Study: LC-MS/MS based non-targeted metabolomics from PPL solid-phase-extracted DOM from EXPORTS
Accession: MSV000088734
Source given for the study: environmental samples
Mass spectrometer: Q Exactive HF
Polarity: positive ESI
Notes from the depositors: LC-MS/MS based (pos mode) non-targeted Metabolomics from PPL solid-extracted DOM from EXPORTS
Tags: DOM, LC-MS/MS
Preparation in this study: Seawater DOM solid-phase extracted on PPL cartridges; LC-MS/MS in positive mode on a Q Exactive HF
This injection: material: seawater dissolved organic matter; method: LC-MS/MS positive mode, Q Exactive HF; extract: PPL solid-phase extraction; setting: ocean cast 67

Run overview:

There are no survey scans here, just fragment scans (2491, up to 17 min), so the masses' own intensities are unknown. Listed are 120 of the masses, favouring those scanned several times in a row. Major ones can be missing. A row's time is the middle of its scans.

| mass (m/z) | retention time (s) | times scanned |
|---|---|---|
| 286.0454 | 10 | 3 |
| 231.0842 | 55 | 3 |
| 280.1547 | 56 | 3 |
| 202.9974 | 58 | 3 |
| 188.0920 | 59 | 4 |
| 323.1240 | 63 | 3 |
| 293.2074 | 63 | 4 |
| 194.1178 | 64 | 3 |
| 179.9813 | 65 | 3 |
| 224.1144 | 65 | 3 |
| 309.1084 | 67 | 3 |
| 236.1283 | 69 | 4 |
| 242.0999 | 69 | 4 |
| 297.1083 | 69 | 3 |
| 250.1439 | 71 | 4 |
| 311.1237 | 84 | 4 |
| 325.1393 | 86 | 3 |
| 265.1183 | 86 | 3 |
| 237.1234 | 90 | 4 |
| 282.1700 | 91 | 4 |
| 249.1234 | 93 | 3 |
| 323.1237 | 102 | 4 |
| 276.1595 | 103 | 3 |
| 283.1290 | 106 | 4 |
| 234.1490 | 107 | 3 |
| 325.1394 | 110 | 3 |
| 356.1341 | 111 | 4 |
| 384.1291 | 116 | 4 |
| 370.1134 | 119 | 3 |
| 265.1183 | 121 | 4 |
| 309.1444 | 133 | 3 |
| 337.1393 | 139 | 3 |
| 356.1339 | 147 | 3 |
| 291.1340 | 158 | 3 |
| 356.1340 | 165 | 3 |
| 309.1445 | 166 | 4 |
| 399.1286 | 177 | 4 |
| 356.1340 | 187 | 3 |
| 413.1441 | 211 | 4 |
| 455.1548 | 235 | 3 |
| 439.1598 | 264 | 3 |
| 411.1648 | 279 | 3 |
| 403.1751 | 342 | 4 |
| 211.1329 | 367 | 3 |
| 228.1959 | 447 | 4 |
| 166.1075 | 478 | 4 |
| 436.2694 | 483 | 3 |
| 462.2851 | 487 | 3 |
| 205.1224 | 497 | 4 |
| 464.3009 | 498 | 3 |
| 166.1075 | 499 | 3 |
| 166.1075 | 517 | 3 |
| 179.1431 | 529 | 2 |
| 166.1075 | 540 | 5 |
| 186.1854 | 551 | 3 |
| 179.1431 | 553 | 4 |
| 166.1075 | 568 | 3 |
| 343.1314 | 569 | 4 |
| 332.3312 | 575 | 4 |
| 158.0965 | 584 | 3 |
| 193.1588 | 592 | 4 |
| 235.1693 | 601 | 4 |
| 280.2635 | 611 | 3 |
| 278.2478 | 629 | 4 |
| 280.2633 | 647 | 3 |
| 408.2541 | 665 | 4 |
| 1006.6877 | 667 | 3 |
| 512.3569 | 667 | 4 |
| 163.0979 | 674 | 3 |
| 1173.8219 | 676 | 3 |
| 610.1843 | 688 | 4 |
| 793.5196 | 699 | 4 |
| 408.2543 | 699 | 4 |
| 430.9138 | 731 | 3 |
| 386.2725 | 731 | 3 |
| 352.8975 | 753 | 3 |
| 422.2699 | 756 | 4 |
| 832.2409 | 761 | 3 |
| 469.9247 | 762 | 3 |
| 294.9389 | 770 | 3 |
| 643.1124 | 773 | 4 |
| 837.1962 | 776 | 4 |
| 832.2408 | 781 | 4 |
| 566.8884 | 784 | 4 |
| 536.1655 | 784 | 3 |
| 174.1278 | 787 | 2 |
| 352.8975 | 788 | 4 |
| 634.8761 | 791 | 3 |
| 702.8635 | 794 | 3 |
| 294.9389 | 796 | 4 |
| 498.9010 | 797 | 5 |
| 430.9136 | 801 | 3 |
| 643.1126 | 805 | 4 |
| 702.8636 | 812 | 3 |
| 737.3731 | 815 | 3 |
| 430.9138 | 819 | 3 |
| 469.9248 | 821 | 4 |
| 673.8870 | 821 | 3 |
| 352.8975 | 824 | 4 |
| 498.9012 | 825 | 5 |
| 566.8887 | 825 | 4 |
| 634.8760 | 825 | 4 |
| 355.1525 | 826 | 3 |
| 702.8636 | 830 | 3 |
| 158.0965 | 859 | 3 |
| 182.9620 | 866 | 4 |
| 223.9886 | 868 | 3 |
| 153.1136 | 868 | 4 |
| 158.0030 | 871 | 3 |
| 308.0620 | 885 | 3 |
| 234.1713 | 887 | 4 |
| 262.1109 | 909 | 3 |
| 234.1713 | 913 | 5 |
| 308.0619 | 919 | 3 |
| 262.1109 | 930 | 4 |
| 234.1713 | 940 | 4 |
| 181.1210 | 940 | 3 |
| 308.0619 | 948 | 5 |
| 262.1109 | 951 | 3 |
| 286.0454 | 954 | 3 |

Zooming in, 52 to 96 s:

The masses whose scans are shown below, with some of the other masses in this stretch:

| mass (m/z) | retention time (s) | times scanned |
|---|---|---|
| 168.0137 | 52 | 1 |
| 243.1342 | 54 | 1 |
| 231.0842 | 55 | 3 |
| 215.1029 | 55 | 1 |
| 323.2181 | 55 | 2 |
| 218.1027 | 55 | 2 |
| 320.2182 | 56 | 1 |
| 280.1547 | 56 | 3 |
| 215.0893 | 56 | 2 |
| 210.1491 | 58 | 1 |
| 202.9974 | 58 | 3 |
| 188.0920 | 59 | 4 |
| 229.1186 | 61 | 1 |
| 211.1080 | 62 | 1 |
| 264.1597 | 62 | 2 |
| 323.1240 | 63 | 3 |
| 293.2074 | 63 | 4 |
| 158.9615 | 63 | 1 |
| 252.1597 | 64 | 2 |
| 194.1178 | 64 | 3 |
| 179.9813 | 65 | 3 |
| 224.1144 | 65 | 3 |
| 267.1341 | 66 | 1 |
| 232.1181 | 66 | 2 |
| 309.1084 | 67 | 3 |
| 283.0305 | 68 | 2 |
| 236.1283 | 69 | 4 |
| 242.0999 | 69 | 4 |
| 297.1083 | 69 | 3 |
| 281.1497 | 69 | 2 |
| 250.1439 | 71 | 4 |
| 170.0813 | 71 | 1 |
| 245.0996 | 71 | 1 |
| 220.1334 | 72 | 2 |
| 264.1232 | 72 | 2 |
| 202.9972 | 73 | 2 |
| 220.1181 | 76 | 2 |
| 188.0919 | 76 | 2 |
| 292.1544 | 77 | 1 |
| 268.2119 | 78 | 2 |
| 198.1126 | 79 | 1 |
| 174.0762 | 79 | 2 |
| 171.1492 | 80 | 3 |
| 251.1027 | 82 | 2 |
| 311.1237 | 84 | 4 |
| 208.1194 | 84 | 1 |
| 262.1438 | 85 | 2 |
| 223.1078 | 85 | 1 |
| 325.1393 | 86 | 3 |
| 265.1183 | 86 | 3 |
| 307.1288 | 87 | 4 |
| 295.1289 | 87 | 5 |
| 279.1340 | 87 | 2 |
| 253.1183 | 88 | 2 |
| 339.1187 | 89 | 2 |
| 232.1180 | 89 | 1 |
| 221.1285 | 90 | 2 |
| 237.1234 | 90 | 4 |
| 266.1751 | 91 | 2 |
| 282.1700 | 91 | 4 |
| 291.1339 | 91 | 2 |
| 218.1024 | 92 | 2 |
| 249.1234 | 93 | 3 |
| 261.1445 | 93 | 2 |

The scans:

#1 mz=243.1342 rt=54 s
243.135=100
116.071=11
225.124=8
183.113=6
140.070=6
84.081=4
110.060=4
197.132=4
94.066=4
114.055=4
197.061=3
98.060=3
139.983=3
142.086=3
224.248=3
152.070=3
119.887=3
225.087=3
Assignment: Ion formula C11H19N2O4+; adduct and structure open. Class: Carboxylic acids and derivatives.
Fragment ions: 243.135: C11H19N2O4+ precursor; 225.124: C11H17N2O3+ (H2O lost); 183.113: C9H15N2O2+ (C2H4O2 lost); 152.070: C8H10NO2+ (C3H9NO2 lost); 142.086: C7H12NO2+ (C4H7NO2 lost); 140.070: C7H10NO2+ (C4H9NO2 lost); 116.071: C5H10NO2+ (C6H9NO2 lost); 114.055: C5H8NO2+ (C6H11NO2 lost); 110.060: C6H8NO+ (C5H11NO3 lost); 98.060: C5H8NO+ (C6H11NO3 lost); 94.066: C6H8N+ (C5H11NO4 lost); 84.081: C5H10N+ (C6H9NO4 lost)

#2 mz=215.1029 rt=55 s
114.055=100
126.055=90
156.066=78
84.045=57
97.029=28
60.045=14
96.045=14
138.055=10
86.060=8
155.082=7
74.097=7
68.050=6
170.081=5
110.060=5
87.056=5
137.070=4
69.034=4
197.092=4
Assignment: Ion formula C9H15N2O4+; adduct and structure open.
Fragment ions: 197.092: C9H13N2O3+ (H2O lost); 170.081: C8H12NO3+ (CH3NO lost); 156.066: C7H10NO3+ (C2H5NO lost); 155.082: C7H11N2O2+ (C2H4O2 lost); 138.055: C7H8NO2+ (C2H7NO2 lost); 137.070: C7H9N2O+ (C2H6O3 lost); 126.055: C6H8NO2+ (C3H7NO2 lost); 114.055: C5H8NO2+ (C4H7NO2 lost); 110.060: C6H8NO+ (C3H7NO3 lost); 97.029: C5H5O2+ (C4H10N2O2 lost); 96.045: C5H6NO+ (C4H9NO3 lost); 87.056: C3H7N2O+ (C6H8O3 lost); 86.060: C4H8NO+ (C5H7NO3 lost); 84.045: C4H6NO+ (C5H9NO3 lost); 74.097: C4H12N+ (C5H3NO4 lost); 69.034: C4H5O+ (C5H10N2O3 lost); 68.050: C4H6N+ (C5H9NO4 lost); 60.045: C2H6NO+ (C7H9NO3 lost)

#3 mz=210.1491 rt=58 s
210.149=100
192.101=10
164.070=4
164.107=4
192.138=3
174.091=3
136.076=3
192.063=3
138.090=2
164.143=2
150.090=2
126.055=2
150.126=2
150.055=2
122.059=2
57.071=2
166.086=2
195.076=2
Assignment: Ion formula C12H20NO2+; adduct and structure open. A better scan would help confirm this.

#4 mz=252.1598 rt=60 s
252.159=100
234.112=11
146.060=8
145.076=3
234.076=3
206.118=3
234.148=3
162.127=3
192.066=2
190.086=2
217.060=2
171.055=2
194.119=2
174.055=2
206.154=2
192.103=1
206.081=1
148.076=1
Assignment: Ion formula C14H22NO3+; adduct and structure open. A better scan would help confirm this.

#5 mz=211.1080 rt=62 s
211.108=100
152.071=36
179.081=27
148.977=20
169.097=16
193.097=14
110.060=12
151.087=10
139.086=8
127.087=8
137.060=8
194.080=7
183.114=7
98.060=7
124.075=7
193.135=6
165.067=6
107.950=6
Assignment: Ion formula C10H15N2O3+; adduct and structure open.
Fragment ions: 211.108: C10H15N2O3+ precursor; 193.097: C10H13N2O2+ (H2O lost); 183.114: C9H15N2O2+ (CO lost); 179.081: C9H11N2O2+ (CH4O lost); 169.097: C8H13N2O2+ (C2H2O lost); 165.067: C8H9N2O2+ (C2H6O lost); 152.071: C8H10NO2+ (C2H5NO lost); 151.087: C8H11N2O+ (C2H4O2 lost); 139.086: C7H11N2O+ (C3H4O2 lost); 137.060: C8H9O2+ (C2H6N2O lost); 127.087: C6H11N2O+ (C4H4O2 lost); 110.060: C6H8NO+ (C4H7NO2 lost); 98.060: C5H8NO+ (C5H7NO2 lost)

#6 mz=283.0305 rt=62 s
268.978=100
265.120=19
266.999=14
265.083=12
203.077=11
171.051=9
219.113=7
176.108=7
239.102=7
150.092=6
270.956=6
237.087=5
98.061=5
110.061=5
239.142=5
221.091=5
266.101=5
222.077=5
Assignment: No formula scored well. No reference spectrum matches.

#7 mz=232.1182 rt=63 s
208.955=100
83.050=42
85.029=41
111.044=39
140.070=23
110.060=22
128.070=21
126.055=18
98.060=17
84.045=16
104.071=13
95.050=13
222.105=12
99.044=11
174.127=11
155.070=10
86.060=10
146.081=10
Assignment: Best ion formula, uncertain: C10H18NO5+. The call may need more than this one scan.
Fragment ions: 155.070: C8H11O3+ (C2H7NO2 lost); 146.081: C6H12NO3+ (C4H6O2 lost); 140.070: C7H10NO2+ (C3H8O3 lost); 128.070: C6H10NO2+ (C4H8O3 lost); 126.055: C6H8NO2+ (C4H10O3 lost); 111.044: C6H7O2+ (C4H11NO3 lost); 110.060: C6H8NO+ (C4H10O4 lost); 104.071: C4H10NO2+ (C6H8O3 lost); 99.044: C5H7O2+ (C5H11NO3 lost); 98.060: C5H8NO+ (C5H10O4 lost); 95.050: C6H7O+ (C4H11NO4 lost); 86.060: C4H8NO+ (C6H10O4 lost); 85.029: C4H5O2+ (C6H13NO3 lost); 84.045: C4H6NO+ (C6H12O4 lost); 83.050: C5H7O+ (C5H11NO4 lost)

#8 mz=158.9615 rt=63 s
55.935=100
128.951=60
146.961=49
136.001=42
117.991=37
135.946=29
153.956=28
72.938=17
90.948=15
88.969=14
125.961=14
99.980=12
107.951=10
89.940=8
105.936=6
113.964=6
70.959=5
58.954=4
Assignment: Reads as salt cluster ion.

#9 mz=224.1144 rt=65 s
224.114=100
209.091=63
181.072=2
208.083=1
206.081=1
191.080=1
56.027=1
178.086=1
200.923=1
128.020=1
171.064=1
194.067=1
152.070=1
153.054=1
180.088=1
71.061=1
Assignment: Likely formula C9H13N5O2 ([M+H]+, ion C9H14N5O2+).
Fragment ions: 224.114: C9H14N5O2+ precursor; 209.091: C8H11N5O2+•
Ranked candidates for C9H13N5O2 [M+H]+: 8-(dimethylamino)-3,7-dimethylpurine-2,6-dione, CN(C)c1nc2c(c(=O)[nH]c(=O)n2C)n1C: 0.13; 8-(dimethylamino)-1,3-dimethyl-7H-purine-2,6-dione, CN(C)c1nc2c([nH]1)c(=O)n(C)c(=O)n2C: 0.07; CN(C)c1nc2[nH]c(=O)n(C)c(=O)c2n1C (in silico): 0.03; other: 0.77

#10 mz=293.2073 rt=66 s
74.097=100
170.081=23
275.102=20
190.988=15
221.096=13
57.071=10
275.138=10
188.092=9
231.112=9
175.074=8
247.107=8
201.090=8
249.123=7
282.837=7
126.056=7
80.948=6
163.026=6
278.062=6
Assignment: Best ion formula, uncertain: C13H29N2O5+. This ion alone may not settle the call.
Fragment ions: 126.056: C6H8NO2+; 74.097: C4H12N+; 57.071: C4H9+

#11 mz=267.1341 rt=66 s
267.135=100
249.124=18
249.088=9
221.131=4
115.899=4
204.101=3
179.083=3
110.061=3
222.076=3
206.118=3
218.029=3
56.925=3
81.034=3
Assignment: [M+H]+ of C13H18N2O4; best candidate, uncertain: COc1cc(OC)nc(C2CCCCC2C(=O)O)n1.
Fragment ions: 267.135: C13H19N2O4+ precursor; 249.124: C13H17N2O3+ (H2O lost); 222.076: C11H12NO4+ (C2H7N lost); 206.118: C12H16NO2+ (CH3NO2 lost); 179.083: C9H11N2O2+ (C4H8O2 lost); 110.061: C6H8NO+ (C7H11NO3 lost); 81.034: C5H5O+ (C8H14N2O3 lost)
Ranked candidates for C13H18N2O4 [M+H]+: COc1cc(OC)nc(C2CCCCC2C(=O)O)n1: 0.60; other: 0.40

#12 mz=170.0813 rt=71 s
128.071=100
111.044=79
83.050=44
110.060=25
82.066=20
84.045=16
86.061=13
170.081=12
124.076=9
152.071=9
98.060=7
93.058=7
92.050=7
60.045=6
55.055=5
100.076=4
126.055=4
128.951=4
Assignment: Ion formula C8H12NO3+; adduct and structure open. Possibly formed in the source.
Fragment ions: 170.081: C8H12NO3+ precursor; 152.071: C8H10NO2+ (H2O lost); 128.071: C6H10NO2+ (C2H2O lost); 126.055: C6H8NO2+ (C2H4O lost); 124.076: C7H10NO+ (CH2O2 lost); 111.044: C6H7O2+ (C2H5NO lost); 110.060: C6H8NO+ (C2H4O2 lost); 100.076: C5H10NO+ (C3H2O2 lost); 98.060: C5H8NO+ (C3H4O2 lost); 92.050: C6H6N+ (C2H6O3 lost); 86.061: C4H8NO+ (C4H4O2 lost); 84.045: C4H6NO+ (C4H6O2 lost); 83.050: C5H7O+ (C3H5NO2 lost); 82.066: C5H8N+ (C3H4O3 lost); 60.045: C2H6NO+ (C6H6O2 lost); 55.055: C4H7+ (C4H5NO3 lost)

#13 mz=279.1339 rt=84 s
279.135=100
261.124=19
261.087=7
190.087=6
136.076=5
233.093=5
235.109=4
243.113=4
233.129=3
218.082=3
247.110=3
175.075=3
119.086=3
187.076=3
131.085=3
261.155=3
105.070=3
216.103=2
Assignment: Likely formula C14H18N2O4 ([M+H]+, ion C14H19N2O4+).
Fragment ions: 279.135: C14H19N2O4+ precursor; 261.124: C14H17N2O3+ (H2O lost); 243.113: C14H15N2O2+ (2 H2O lost); 235.109: C12H15N2O3+ (C2H4O lost); 233.129: C13H17N2O2+ (CH2O2 lost); 233.093: C12H13N2O3+ (C2H6O lost); 218.082: C12H12NO3+ (C2H7NO lost); 216.103: C13H14NO2+ (CH5NO2 lost); 190.087: C11H12NO2+ (C3H7NO2 lost); 187.076: C12H11O2+ (C2H8N2O2 lost); 175.075: C11H11O2+ (C3H8N2O2 lost); 136.076: C8H10NO+ (C6H9NO3 lost); 131.085: C10H11+ (C4H8N2O4 lost); 119.086: C9H11+ (C5H8N2O4 lost); 105.070: C8H9+ (C6H10N2O4 lost)

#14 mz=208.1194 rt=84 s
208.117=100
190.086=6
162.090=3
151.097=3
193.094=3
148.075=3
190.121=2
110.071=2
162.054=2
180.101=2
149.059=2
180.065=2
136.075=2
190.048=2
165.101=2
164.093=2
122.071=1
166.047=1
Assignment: Low-mass fragments fit 164.093 C6H14NO4+. No formula scored well. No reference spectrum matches.

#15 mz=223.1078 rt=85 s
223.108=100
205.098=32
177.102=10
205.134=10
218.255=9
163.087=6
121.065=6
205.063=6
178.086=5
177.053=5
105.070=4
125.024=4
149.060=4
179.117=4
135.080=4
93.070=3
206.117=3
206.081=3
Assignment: Ion formula C11H15N2O3+; adduct and structure open.
Fragment ions: 223.108: C11H15N2O3+ precursor; 206.081: C11H12NO3+ (NH3 lost); 205.098: C11H13N2O2+ (H2O lost); 178.086: C10H12NO2+ (CH3NO lost); 177.102: C10H13N2O+ (CH2O2 lost); 163.087: C9H11N2O+ (C2H4O2 lost); 149.060: C9H9O2+ (C2H6N2O lost); 135.080: C9H11O+ (C2H4N2O2 lost); 125.024: C6H5O3+ (C5H10N2 lost); 121.065: C8H9O+ (C3H6N2O2 lost); 105.070: C8H9+ (C3H6N2O3 lost); 93.070: C7H9+ (C4H6N2O3 lost)

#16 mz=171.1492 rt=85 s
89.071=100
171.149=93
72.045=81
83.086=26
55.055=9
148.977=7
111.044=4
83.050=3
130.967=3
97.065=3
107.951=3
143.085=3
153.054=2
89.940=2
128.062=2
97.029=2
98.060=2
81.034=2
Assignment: Likely formula C9H18N2O ([M+H]+, ion C9H19N2O+).
Fragment ions: 171.149: C9H19N2O+ precursor; 89.071: C3H9N2O+ (C6H10 lost); 83.086: C6H11+ (C3H8N2O lost); 72.045: C3H6NO+ (C6H13N lost); 55.055: C4H7+ (C5H12N2O lost)
Ranked candidates for C9H18N2O [M+H]+: 3-Cyclohexyl-1,1-dimethylurea, CN(C)C(=O)NC1CCCCC1: 0.14; other: 0.86

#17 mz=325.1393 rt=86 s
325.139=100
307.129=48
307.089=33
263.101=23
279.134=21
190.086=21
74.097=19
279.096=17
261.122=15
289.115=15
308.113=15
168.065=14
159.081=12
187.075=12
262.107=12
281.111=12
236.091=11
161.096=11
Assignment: Best ion formula, uncertain: C15H21N2O6+. A better scan would help confirm this.
Fragment ions: 325.139: C15H21N2O6+ precursor; 308.113: C15H18NO6+ (NH3 lost); 262.107: C14H16NO4+ (CH5NO2 lost); 236.091: C12H14NO4+ (C3H7NO2 lost); 161.096: C11H13O+ (C4H8N2O5 lost); 159.081: C11H11O+ (C4H10N2O5 lost); 74.097: C4H12N+

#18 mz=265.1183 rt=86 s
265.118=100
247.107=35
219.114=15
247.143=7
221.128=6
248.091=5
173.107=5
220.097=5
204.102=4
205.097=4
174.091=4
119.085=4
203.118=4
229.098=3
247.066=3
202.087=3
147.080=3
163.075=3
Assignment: Ion formula C13H17N2O4+; adduct and structure open.
Fragment ions: 265.118: C13H17N2O4+ precursor; 229.098: C13H13N2O2+ (2 H2O lost); 221.128: C12H17N2O2+ (CO2 lost); 220.097: C12H14NO3+ (CH3NO lost); 219.114: C12H15N2O2+ (CH2O2 lost); 205.097: C11H13N2O2+ (C2H4O2 lost); 204.102: C12H14NO2+ (CH3NO2 lost); 203.118: C12H15N2O+ (CH2O3 lost); 202.087: C12H12NO2+ (CH5NO2 lost); 174.091: C11H12NO+ (C2H5NO3 lost); 173.107: C11H13N2+ (C2H4O4 lost); 163.075: C10H11O2+ (C3H6N2O2 lost); 119.085: C9H11+ (C4H6N2O4 lost)

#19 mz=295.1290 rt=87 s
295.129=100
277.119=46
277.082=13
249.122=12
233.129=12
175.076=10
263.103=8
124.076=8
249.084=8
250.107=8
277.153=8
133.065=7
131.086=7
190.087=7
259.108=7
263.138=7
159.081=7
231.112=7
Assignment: Likely formula C14H18N2O5 ([M+H]+, ion C14H19N2O5+).
Fragment ions: 295.129: C14H19N2O5+ precursor; 277.119: C14H17N2O4+ (H2O lost); 263.103: C13H15N2O4+ (CH4O lost); 259.108: C14H15N2O3+ (2 H2O lost); 233.129: C13H17N2O2+ (CH2O3 lost); 190.087: C11H12NO2+ (C3H7NO3 lost); 175.076: C11H11O2+ (C3H8N2O3 lost); 159.081: C11H11O+ (C3H8N2O4 lost); 133.065: C9H9O+ (C5H10N2O4 lost); 131.086: C10H11+ (C4H8N2O5 lost); 124.076: C7H10NO+ (C7H9NO4 lost)
Ranked candidates for C14H18N2O5 [M+H]+: NC(=O)CCC(NC(Cc1ccccc1)C(=O)O)C(=O)O: 0.09; Aspartame, COC(=O)C(Cc1ccccc1)NC(=O)C(N)CC(=O)O: 0.03; other: 0.88

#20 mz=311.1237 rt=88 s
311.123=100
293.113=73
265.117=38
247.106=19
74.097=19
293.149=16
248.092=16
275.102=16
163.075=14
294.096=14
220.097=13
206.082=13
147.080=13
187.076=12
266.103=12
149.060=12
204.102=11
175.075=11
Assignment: Best ion formula, uncertain: C14H19N2O6+.
Fragment ions: 311.123: C14H19N2O6+ precursor; 266.103: C13H16NO5+ (CH3NO lost); 248.092: C13H14NO4+ (CH5NO2 lost); 220.097: C12H14NO3+ (C2H5NO3 lost); 206.082: C11H12NO3+ (C3H7NO3 lost); 204.102: C12H14NO2+ (C2H5NO4 lost); 187.076: C12H11O2+ (C2H8N2O4 lost); 149.060: C9H9O2+ (C5H10N2O4 lost); 147.080: C10H11O+ (C4H8N2O5 lost); 74.097: C4H12N+

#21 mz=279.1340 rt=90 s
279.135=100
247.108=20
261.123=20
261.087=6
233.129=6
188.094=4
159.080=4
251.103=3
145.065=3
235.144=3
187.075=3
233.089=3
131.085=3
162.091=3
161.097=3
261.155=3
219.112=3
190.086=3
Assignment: Best ion formula, uncertain: C14H19N2O4+.
Fragment ions: 279.135: C14H19N2O4+ precursor; 261.123: C14H17N2O3+ (H2O lost); 251.103: C12H15N2O4+ (C2H4 lost); 247.108: C13H15N2O3+ (CH4O lost); 235.144: C13H19N2O2+ (CO2 lost); 233.129: C13H17N2O2+ (CH2O2 lost); 190.086: C11H12NO2+ (C3H7NO2 lost); 162.091: C10H12NO+ (C4H7NO3 lost); 161.097: C11H13O+ (C3H6N2O3 lost); 159.080: C11H11O+ (C3H8N2O3 lost); 145.065: C10H9O+ (C4H10N2O3 lost); 131.085: C10H11+ (C4H8N2O4 lost)

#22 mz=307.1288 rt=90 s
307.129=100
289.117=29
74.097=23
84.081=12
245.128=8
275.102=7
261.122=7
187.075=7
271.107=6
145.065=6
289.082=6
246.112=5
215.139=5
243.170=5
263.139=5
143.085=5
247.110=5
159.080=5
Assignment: Ion formula C15H19N2O5+; adduct and structure open.
Fragment ions: 307.129: C15H19N2O5+ precursor; 245.128: C14H17N2O2+ (CH2O3 lost); 187.075: C12H11O2+ (C3H8N2O3 lost); 145.065: C10H9O+ (C5H10N2O4 lost); 143.085: C11H11+ (C4H8N2O5 lost); 84.081: C5H10N+; 74.097: C4H12N+

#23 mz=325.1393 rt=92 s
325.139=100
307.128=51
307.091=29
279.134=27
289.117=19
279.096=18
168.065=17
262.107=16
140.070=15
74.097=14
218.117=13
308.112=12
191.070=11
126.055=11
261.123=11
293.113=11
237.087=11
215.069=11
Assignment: Ion formula C15H21N2O6+; adduct and structure open.
Fragment ions: 325.139: C15H21N2O6+ precursor; 279.134: C14H19N2O4+ (CH2O2 lost); 237.087: C11H13N2O4+ (C4H8O2 lost); 218.117: C13H16NO2+ (C2H5NO4 lost); 191.070: C11H11O3+ (C4H10N2O3 lost); 168.065: C8H10NO3+ (C7H11NO3 lost); 140.070: C7H10NO2+ (C8H11NO4 lost); 126.055: C6H8NO2+ (C9H13NO4 lost); 74.097: C4H12N+

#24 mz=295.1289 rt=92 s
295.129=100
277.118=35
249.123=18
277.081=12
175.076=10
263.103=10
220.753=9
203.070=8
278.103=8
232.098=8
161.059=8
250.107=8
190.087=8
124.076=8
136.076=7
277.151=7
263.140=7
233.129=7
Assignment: [M+H]+ of C14H18N2O5; best candidate, uncertain: NC(=O)CCC(NC(Cc1ccccc1)C(=O)O)C(=O)O.
Fragment ions: 295.129: C14H19N2O5+ precursor; 278.103: C14H16NO5+ (NH3 lost); 277.118: C14H17N2O4+ (H2O lost); 263.103: C13H15N2O4+ (CH4O lost); 249.123: C13H17N2O3+ (CH2O2 lost); 233.129: C13H17N2O2+ (CH2O3 lost); 232.098: C13H14NO3+ (CH5NO2 lost); 190.087: C11H12NO2+ (C3H7NO3 lost); 175.076: C11H11O2+ (C3H8N2O3 lost); 136.076: C8H10NO+ (C6H9NO4 lost); 124.076: C7H10NO+ (C7H9NO4 lost)
Ranked candidates for C14H18N2O5 [M+H]+: NC(=O)CCC(NC(Cc1ccccc1)C(=O)O)C(=O)O: 0.50; Aspartame, COC(=O)C(Cc1ccccc1)NC(=O)C(N)CC(=O)O: 0.06; Glutamylphenylalanine, NC(CCC(=O)NC(Cc1ccccc1)C(=O)O)C(=O)O: 0.04; other: 0.40

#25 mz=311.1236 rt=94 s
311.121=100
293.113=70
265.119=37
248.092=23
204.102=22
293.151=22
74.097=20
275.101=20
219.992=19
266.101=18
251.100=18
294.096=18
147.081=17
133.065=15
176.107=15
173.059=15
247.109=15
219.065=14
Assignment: Losses from the precursor: CH2O2 to 265.119, CH2O2 + H2O to 247.109. Low-mass fragments fit 147.081 C10H11O+, 74.097 C4H12N+. No formula scored well. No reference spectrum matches.

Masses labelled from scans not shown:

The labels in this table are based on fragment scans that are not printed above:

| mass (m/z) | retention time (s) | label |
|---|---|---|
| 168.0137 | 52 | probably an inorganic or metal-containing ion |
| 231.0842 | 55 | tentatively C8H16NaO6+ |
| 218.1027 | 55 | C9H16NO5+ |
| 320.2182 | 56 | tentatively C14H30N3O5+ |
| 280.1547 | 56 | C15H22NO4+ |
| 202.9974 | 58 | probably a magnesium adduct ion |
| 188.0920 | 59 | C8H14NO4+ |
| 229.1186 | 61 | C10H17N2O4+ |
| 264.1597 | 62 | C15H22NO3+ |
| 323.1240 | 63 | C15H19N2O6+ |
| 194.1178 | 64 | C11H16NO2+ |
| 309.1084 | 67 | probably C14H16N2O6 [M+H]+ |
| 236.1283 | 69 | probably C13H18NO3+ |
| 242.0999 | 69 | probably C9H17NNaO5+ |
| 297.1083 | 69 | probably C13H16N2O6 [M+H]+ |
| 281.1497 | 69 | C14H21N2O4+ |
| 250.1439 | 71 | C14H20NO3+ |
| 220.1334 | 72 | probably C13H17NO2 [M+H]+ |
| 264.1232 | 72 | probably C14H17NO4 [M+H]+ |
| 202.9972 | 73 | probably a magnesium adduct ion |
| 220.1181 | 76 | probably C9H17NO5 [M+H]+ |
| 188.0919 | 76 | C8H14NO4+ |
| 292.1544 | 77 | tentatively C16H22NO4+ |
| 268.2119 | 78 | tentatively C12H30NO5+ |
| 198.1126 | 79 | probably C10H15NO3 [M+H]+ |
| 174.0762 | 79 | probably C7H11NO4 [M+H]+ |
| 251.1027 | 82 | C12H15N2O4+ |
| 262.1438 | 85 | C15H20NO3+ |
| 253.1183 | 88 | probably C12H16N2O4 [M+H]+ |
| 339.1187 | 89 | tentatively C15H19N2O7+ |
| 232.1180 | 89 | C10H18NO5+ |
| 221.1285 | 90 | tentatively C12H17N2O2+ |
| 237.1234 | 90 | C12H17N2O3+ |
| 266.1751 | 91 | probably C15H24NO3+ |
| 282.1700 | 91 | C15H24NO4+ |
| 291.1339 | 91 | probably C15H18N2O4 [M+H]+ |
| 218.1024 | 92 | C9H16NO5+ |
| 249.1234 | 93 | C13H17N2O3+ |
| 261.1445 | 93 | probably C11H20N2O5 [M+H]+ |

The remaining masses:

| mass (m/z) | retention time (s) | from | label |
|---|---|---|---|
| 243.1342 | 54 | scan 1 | C11H19N2O4+ |
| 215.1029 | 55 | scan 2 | C9H15N2O4+ |
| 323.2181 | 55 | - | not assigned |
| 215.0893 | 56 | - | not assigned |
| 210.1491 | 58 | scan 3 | probably C12H20NO2+ |
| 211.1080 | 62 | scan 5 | C10H15N2O3+ |
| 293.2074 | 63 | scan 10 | tentatively C13H29N2O5+ |
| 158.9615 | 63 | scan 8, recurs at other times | probably a salt cluster ion (perhaps background, or a peak's tail) |
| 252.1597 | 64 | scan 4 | probably C14H22NO3+ |
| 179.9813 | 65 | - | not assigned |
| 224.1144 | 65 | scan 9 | probably C9H13N5O2 [M+H]+ |
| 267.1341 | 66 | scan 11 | tentatively COc1cc(OC)nc(C2CCCCC2C(=O)O)n1, C13H18N2O4 [M+H]+ |
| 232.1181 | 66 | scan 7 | tentatively C10H18NO5+ |
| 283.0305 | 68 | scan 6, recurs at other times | not assigned (perhaps background, or a peak's tail) |
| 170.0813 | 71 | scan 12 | C8H12NO3+ |
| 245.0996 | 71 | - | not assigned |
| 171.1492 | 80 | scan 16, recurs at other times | probably C9H18N2O [M+H]+ (perhaps background, or a peak's tail) |
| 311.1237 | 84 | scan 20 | tentatively C14H19N2O6+ |
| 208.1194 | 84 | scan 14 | not assigned |
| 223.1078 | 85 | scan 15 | C11H15N2O3+ |
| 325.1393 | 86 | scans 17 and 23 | tentatively C15H21N2O6+ |
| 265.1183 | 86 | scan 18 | C13H17N2O4+ |
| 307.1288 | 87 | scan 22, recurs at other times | C15H19N2O5+ (perhaps background, or a peak's tail) |
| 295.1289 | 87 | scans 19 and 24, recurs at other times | tentatively NC(=O)CCC(NC(Cc1ccccc1)C(=O)O)C(=O)O, C14H18N2O5 [M+H]+ (perhaps background, or a peak's tail) |
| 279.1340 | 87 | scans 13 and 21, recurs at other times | probably C14H18N2O4 [M+H]+ (perhaps background, or a peak's tail) |